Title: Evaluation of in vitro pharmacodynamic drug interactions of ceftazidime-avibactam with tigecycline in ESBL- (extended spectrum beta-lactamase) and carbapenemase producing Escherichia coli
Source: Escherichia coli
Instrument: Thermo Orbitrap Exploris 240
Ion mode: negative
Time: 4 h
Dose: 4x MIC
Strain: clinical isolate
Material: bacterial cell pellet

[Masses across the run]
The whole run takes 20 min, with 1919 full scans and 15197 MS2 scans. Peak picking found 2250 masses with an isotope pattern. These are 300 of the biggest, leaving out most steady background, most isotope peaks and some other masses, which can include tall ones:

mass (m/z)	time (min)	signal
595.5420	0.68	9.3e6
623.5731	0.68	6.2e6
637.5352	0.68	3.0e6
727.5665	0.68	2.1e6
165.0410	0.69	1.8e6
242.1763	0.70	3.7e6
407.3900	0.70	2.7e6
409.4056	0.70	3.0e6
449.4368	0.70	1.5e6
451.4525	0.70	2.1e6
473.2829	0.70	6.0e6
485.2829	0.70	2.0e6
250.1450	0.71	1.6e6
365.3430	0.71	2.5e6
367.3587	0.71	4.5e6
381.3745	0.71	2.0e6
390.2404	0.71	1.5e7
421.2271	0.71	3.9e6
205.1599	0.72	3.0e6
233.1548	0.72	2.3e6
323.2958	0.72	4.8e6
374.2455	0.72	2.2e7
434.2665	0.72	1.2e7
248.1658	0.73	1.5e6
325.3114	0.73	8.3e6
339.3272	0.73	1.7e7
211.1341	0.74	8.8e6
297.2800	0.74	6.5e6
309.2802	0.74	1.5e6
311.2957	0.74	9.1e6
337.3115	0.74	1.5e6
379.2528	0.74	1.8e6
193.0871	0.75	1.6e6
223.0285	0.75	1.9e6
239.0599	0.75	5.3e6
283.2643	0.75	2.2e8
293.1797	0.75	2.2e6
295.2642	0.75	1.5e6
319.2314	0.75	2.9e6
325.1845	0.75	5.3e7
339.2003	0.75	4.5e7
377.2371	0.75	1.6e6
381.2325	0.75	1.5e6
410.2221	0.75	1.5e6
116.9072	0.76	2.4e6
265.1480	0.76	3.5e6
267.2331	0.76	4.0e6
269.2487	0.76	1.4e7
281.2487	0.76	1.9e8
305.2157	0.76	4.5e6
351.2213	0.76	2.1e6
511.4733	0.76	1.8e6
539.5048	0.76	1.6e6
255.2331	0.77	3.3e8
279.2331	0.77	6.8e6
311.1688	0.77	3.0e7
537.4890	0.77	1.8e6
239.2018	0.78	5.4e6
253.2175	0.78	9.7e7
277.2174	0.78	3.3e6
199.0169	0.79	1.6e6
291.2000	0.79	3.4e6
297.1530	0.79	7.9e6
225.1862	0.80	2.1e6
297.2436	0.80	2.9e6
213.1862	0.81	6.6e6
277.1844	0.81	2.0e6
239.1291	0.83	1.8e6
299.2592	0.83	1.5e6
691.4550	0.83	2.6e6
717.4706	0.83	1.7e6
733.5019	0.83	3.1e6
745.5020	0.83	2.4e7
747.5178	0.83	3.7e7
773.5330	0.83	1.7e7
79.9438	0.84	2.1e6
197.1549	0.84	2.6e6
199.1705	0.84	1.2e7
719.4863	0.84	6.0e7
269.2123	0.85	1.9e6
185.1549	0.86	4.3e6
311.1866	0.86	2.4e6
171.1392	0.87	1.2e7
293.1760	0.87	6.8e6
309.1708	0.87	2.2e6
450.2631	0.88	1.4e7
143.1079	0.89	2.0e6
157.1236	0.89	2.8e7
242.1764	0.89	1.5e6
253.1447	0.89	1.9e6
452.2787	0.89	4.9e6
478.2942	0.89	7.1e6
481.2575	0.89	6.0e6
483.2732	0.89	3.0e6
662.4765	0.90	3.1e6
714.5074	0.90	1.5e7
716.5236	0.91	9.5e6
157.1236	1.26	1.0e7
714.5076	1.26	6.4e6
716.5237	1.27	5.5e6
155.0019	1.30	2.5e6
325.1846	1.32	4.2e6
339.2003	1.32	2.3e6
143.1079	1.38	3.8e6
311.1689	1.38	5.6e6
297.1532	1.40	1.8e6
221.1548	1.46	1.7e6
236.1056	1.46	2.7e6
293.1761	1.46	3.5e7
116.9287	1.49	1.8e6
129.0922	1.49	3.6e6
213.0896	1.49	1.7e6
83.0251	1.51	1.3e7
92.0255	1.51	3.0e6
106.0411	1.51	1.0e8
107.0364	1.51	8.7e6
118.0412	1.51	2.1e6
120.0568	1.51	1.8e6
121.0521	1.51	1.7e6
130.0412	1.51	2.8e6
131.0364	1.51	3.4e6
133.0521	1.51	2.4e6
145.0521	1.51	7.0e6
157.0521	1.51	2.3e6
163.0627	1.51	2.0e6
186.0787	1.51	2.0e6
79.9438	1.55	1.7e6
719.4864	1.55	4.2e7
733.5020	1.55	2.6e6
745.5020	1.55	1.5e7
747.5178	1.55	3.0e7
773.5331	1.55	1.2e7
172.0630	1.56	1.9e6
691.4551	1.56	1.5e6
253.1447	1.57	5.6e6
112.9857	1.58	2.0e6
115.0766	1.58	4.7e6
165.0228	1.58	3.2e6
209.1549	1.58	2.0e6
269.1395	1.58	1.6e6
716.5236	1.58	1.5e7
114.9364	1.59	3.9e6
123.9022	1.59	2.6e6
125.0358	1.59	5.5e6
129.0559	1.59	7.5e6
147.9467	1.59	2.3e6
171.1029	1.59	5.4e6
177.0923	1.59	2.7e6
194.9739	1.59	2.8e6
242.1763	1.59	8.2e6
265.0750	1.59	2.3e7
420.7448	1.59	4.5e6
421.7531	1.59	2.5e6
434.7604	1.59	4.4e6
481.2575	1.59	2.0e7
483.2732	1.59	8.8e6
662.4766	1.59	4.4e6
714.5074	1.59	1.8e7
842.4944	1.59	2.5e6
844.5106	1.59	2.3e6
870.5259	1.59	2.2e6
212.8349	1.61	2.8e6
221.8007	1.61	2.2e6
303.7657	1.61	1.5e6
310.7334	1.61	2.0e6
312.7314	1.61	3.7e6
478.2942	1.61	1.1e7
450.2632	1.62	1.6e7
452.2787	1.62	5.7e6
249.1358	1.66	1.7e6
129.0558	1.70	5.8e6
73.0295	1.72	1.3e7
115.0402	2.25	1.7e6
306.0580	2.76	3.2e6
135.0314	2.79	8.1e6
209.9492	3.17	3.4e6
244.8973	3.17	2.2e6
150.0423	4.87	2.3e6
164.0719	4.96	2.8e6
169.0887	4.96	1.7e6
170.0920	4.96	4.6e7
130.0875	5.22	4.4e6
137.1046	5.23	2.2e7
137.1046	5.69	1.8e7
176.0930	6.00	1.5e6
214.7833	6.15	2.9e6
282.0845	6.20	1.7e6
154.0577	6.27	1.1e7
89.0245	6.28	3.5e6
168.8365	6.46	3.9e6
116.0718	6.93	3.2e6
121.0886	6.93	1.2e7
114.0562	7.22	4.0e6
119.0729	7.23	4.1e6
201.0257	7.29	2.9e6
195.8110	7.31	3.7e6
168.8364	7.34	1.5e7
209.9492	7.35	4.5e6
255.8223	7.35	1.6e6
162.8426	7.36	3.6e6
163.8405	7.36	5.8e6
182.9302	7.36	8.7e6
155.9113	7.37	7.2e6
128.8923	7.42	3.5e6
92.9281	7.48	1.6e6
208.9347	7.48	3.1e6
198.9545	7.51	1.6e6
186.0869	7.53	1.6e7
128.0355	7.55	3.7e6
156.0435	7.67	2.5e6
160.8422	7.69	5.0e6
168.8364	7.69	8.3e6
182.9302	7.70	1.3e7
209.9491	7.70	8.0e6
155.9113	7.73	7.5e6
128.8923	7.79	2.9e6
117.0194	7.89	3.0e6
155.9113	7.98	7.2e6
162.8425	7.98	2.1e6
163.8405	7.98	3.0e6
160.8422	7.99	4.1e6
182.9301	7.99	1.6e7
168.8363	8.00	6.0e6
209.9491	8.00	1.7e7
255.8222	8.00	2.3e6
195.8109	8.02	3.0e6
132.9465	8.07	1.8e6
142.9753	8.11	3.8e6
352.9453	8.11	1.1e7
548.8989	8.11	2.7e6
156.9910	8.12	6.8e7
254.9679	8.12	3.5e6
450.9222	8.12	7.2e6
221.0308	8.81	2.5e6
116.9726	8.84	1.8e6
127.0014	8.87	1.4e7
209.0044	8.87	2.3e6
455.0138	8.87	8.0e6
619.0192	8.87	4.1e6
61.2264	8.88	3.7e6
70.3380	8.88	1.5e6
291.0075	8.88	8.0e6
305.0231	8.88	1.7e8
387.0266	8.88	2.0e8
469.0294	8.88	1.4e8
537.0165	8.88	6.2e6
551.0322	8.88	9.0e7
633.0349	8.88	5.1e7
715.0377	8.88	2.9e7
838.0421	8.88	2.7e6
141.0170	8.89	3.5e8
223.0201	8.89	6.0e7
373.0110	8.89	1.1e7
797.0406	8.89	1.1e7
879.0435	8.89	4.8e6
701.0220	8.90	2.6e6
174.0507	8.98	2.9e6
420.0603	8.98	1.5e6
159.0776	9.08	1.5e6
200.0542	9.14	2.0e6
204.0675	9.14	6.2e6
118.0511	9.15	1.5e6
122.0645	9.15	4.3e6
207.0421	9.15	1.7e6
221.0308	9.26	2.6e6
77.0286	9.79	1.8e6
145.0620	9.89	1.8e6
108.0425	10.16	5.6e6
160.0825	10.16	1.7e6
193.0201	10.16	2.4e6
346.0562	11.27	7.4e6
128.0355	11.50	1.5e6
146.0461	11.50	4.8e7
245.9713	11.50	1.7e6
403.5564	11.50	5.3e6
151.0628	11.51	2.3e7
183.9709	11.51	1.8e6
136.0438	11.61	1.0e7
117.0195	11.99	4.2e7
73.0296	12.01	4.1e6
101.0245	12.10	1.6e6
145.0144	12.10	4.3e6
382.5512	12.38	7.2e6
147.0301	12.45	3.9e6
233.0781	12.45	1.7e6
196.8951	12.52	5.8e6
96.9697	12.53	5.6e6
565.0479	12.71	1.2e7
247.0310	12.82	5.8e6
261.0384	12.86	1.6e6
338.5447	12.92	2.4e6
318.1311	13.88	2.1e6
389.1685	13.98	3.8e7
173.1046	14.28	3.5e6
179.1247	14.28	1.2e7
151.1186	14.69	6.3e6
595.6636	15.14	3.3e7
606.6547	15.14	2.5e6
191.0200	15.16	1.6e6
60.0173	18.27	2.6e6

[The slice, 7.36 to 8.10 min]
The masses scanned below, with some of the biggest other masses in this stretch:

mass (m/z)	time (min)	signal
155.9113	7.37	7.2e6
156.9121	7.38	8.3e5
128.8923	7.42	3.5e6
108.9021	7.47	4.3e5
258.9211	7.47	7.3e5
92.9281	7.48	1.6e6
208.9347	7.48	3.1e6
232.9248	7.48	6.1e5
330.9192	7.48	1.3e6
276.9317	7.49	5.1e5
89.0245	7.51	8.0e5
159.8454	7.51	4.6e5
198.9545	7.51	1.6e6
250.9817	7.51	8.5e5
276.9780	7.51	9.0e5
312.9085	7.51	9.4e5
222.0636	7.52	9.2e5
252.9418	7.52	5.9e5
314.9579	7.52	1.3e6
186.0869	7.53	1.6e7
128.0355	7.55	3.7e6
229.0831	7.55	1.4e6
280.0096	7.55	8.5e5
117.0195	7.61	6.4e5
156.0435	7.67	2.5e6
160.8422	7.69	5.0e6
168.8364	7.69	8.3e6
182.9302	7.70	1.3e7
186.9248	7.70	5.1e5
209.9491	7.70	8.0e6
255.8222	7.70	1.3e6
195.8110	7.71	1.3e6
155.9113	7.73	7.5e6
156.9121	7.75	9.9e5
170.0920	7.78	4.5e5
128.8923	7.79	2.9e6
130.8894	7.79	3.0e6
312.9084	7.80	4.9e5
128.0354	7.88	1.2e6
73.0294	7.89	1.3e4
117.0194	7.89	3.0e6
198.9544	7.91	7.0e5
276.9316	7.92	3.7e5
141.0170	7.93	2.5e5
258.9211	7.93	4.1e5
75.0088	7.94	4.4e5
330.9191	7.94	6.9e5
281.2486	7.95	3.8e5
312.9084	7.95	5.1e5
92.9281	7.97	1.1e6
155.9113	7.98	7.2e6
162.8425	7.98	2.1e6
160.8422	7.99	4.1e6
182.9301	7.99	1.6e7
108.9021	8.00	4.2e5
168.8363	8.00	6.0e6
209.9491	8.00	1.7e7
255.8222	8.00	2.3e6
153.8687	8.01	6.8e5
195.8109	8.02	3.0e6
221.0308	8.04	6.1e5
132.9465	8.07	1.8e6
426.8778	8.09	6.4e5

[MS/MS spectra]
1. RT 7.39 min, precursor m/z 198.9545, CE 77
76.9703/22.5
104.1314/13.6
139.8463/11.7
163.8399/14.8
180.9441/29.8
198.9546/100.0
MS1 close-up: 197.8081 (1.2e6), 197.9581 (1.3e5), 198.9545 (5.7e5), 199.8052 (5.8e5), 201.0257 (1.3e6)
Likely inorganic or metal-containing ion.

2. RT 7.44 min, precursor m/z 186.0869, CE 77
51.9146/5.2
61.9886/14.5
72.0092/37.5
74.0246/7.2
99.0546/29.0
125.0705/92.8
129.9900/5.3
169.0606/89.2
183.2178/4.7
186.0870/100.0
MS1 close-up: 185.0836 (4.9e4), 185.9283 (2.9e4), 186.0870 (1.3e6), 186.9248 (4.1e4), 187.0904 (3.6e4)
Mass differences fit NH3 to 169.0606.

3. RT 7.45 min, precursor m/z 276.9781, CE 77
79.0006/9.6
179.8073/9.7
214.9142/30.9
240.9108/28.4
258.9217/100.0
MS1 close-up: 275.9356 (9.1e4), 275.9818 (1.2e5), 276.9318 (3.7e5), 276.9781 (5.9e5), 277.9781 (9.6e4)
Likely inorganic or metal-containing ion.

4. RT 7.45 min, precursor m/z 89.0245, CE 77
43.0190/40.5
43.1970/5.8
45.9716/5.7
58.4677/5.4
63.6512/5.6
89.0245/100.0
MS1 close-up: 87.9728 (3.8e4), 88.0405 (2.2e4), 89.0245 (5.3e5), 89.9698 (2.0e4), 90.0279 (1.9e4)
Composition C3H5O3-; not identified further. A better scan would help confirm this.
Peak formulas, by exact mass:
- 43.0190 C2H3O- loss of CH2O2
- 89.0245 C3H5O3- precursor

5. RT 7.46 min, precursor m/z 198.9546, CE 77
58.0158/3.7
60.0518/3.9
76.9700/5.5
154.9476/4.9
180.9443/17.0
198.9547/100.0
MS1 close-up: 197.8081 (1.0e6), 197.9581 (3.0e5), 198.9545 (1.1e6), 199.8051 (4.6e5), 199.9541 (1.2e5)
Likely inorganic or metal-containing ion.

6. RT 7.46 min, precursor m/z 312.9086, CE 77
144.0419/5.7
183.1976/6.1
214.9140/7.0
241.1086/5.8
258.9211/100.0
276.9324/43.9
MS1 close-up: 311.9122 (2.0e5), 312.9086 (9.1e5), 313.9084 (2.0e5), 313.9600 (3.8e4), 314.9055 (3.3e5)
Likely silver adduct ion: AgC8H4N3O2S-.

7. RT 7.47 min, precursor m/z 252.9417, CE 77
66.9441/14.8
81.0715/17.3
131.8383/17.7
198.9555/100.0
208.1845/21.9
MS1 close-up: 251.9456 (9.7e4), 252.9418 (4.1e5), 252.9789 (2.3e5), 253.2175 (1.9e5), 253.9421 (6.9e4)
Likely inorganic or metal-containing ion. The spectrum may be mixed.

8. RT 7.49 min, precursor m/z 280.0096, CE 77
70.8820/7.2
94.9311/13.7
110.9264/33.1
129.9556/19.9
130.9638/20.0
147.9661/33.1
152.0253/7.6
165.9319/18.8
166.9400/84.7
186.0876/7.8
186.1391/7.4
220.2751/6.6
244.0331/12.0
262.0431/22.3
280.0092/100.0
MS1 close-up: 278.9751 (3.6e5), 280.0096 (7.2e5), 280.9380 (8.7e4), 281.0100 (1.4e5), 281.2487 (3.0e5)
Likely inorganic or metal-containing ion.

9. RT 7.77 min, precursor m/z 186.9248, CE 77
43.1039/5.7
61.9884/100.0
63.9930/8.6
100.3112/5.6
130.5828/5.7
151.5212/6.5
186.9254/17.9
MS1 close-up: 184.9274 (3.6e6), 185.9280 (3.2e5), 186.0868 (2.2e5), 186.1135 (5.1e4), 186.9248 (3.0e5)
Likely inorganic or metal-containing ion. A better scan would help confirm this.

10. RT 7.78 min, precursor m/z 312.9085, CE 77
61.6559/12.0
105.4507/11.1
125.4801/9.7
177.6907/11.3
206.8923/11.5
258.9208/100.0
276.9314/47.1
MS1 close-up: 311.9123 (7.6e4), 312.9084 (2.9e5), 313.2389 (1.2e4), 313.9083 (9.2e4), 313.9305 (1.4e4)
Likely inorganic or metal-containing ion. A better scan would help confirm this.

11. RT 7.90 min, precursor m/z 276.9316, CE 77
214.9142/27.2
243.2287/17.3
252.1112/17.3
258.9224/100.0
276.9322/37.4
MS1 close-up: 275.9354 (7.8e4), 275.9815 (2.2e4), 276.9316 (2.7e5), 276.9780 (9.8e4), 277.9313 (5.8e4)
Likely inorganic or metal-containing ion.

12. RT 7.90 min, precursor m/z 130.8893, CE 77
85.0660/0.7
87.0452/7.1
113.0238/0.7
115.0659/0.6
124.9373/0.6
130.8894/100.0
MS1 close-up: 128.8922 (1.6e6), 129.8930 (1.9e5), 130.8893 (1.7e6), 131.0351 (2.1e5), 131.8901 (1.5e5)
No confident match or formula.

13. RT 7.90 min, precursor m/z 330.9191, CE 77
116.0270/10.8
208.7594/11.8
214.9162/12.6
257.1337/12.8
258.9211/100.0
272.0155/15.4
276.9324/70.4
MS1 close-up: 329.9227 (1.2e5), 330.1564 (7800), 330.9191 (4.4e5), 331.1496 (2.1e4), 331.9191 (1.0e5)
Likely inorganic or metal-containing ion.

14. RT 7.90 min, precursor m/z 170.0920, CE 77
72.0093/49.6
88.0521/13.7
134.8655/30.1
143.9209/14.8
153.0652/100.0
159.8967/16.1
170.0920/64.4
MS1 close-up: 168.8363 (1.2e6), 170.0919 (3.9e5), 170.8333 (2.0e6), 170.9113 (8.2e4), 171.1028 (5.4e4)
Mass differences fit NH3 to 153.0652.

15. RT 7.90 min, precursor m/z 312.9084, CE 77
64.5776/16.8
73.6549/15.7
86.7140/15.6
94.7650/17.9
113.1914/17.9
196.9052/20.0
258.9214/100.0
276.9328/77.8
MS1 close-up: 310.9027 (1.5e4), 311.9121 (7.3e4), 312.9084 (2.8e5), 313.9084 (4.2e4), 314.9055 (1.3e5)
Likely silver adduct ion: AgC8H4N3O2S-.

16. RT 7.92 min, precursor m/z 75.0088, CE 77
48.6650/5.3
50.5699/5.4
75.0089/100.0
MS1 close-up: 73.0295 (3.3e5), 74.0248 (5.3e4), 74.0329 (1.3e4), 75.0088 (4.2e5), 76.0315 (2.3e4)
Composition C2H3O3-; not identified further. A better scan would help confirm this.

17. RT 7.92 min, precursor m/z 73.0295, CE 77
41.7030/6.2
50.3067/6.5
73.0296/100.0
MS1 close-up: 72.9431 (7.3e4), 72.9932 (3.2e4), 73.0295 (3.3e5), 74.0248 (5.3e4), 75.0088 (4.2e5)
Composition C3H5O2-; not identified further. A better scan would help confirm this.

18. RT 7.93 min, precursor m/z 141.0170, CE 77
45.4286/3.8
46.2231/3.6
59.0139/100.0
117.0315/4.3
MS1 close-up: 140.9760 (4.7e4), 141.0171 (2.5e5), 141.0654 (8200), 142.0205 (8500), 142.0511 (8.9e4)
Ion C4H6NaO4-, likely [M-H+HCOONa]- of C3H6O2; structure open. This ion alone may not settle the call.
Peak formulas, by exact mass:
- 59.0139 C2H3O2- loss of C2H3NaO2

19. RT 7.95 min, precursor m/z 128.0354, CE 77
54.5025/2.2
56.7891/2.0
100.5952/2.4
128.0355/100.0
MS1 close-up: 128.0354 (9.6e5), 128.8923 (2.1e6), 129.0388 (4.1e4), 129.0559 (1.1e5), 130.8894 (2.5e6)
Composition C5H6NO3-; not identified further. A better scan would help confirm this.

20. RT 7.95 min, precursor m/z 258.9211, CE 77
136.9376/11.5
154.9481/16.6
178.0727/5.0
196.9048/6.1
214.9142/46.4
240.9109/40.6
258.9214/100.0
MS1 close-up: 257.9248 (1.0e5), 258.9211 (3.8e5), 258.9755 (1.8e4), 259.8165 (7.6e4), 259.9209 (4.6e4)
Likely inorganic or metal-containing ion.

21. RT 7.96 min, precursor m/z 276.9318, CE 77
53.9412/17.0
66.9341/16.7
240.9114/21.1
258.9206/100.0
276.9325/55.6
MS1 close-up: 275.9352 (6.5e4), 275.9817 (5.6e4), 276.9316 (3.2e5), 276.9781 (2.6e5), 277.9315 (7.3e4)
Likely inorganic or metal-containing ion.

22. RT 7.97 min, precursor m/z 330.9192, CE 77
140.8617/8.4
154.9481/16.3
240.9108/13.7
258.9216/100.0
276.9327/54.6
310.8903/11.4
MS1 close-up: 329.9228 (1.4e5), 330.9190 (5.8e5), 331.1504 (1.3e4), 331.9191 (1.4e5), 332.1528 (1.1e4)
Likely inorganic or metal-containing ion.

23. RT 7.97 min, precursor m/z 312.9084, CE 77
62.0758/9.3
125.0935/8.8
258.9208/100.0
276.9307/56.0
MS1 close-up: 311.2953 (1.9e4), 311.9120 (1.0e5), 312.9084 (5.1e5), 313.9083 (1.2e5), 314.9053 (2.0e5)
Likely inorganic or metal-containing ion.

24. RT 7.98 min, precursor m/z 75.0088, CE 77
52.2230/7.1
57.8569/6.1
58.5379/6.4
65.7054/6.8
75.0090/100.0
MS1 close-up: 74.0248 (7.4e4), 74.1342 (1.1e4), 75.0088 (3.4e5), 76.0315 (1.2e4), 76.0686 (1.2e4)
Composition C2H3O3-; not identified further. A better scan would help confirm this.

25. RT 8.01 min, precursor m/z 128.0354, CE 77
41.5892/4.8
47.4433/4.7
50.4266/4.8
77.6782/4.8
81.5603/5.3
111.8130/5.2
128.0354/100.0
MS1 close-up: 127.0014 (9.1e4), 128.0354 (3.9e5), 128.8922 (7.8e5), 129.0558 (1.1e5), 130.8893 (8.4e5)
Composition C5H6NO3-; not identified further. A better scan would help confirm this.

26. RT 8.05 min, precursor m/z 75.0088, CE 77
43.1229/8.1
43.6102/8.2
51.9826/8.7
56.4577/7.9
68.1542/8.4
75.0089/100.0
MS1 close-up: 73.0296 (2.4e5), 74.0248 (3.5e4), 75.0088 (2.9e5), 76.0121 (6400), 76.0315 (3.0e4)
Composition C2H3O3-; not identified further. A better scan would help confirm this.

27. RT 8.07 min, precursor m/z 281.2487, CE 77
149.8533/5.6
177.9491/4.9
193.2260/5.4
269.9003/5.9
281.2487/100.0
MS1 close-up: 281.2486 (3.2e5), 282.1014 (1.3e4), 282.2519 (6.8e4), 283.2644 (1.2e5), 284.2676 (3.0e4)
Composition C18H33O2-; not identified further.

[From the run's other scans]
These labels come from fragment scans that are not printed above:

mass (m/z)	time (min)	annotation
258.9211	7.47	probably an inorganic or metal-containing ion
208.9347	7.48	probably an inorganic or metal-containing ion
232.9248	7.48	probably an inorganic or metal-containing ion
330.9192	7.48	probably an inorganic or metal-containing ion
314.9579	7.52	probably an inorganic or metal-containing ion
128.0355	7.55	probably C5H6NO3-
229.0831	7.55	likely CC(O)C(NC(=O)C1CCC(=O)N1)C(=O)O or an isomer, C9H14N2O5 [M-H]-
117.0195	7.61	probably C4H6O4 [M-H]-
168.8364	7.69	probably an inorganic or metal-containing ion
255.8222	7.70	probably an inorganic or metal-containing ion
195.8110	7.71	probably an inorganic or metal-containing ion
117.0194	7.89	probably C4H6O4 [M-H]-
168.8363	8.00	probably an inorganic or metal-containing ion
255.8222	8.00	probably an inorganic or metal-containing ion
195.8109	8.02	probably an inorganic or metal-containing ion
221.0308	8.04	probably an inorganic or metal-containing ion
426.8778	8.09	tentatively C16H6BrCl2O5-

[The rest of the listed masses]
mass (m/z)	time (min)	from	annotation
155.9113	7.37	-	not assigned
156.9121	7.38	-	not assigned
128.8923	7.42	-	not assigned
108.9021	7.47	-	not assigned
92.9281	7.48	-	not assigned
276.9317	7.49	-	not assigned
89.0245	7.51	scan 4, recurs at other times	probably C3H5O3- (perhaps background, or a peak's tail)
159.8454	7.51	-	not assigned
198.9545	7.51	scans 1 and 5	probably an inorganic or metal-containing ion
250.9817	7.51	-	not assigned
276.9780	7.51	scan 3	probably an inorganic or metal-containing ion
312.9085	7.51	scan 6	probably a silver adduct ion
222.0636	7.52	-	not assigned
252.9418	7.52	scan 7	probably an inorganic or metal-containing ion
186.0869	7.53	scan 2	not assigned
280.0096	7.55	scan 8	probably an inorganic or metal-containing ion
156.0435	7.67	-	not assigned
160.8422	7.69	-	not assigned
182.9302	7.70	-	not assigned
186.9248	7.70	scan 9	probably an inorganic or metal-containing ion
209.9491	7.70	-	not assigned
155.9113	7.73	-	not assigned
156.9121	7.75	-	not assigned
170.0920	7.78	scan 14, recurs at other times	not assigned (perhaps background, or a peak's tail)
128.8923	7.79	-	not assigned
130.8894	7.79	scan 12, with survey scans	probably an isotope peak of 128.8923
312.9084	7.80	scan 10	probably an inorganic or metal-containing ion
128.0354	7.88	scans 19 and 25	probably C5H6NO3-
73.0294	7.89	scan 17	probably C3H5O2-
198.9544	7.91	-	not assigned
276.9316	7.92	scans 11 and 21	probably an inorganic or metal-containing ion
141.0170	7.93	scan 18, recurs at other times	probably C3H6O2 [M-H+HCOONa]- (perhaps background, or a peak's tail)
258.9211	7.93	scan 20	probably an inorganic or metal-containing ion
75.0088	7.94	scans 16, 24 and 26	probably C2H3O3-
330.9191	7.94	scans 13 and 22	probably an inorganic or metal-containing ion
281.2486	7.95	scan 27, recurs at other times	probably C18H33O2- (perhaps background, or a peak's tail)
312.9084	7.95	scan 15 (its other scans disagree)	probably a silver adduct ion
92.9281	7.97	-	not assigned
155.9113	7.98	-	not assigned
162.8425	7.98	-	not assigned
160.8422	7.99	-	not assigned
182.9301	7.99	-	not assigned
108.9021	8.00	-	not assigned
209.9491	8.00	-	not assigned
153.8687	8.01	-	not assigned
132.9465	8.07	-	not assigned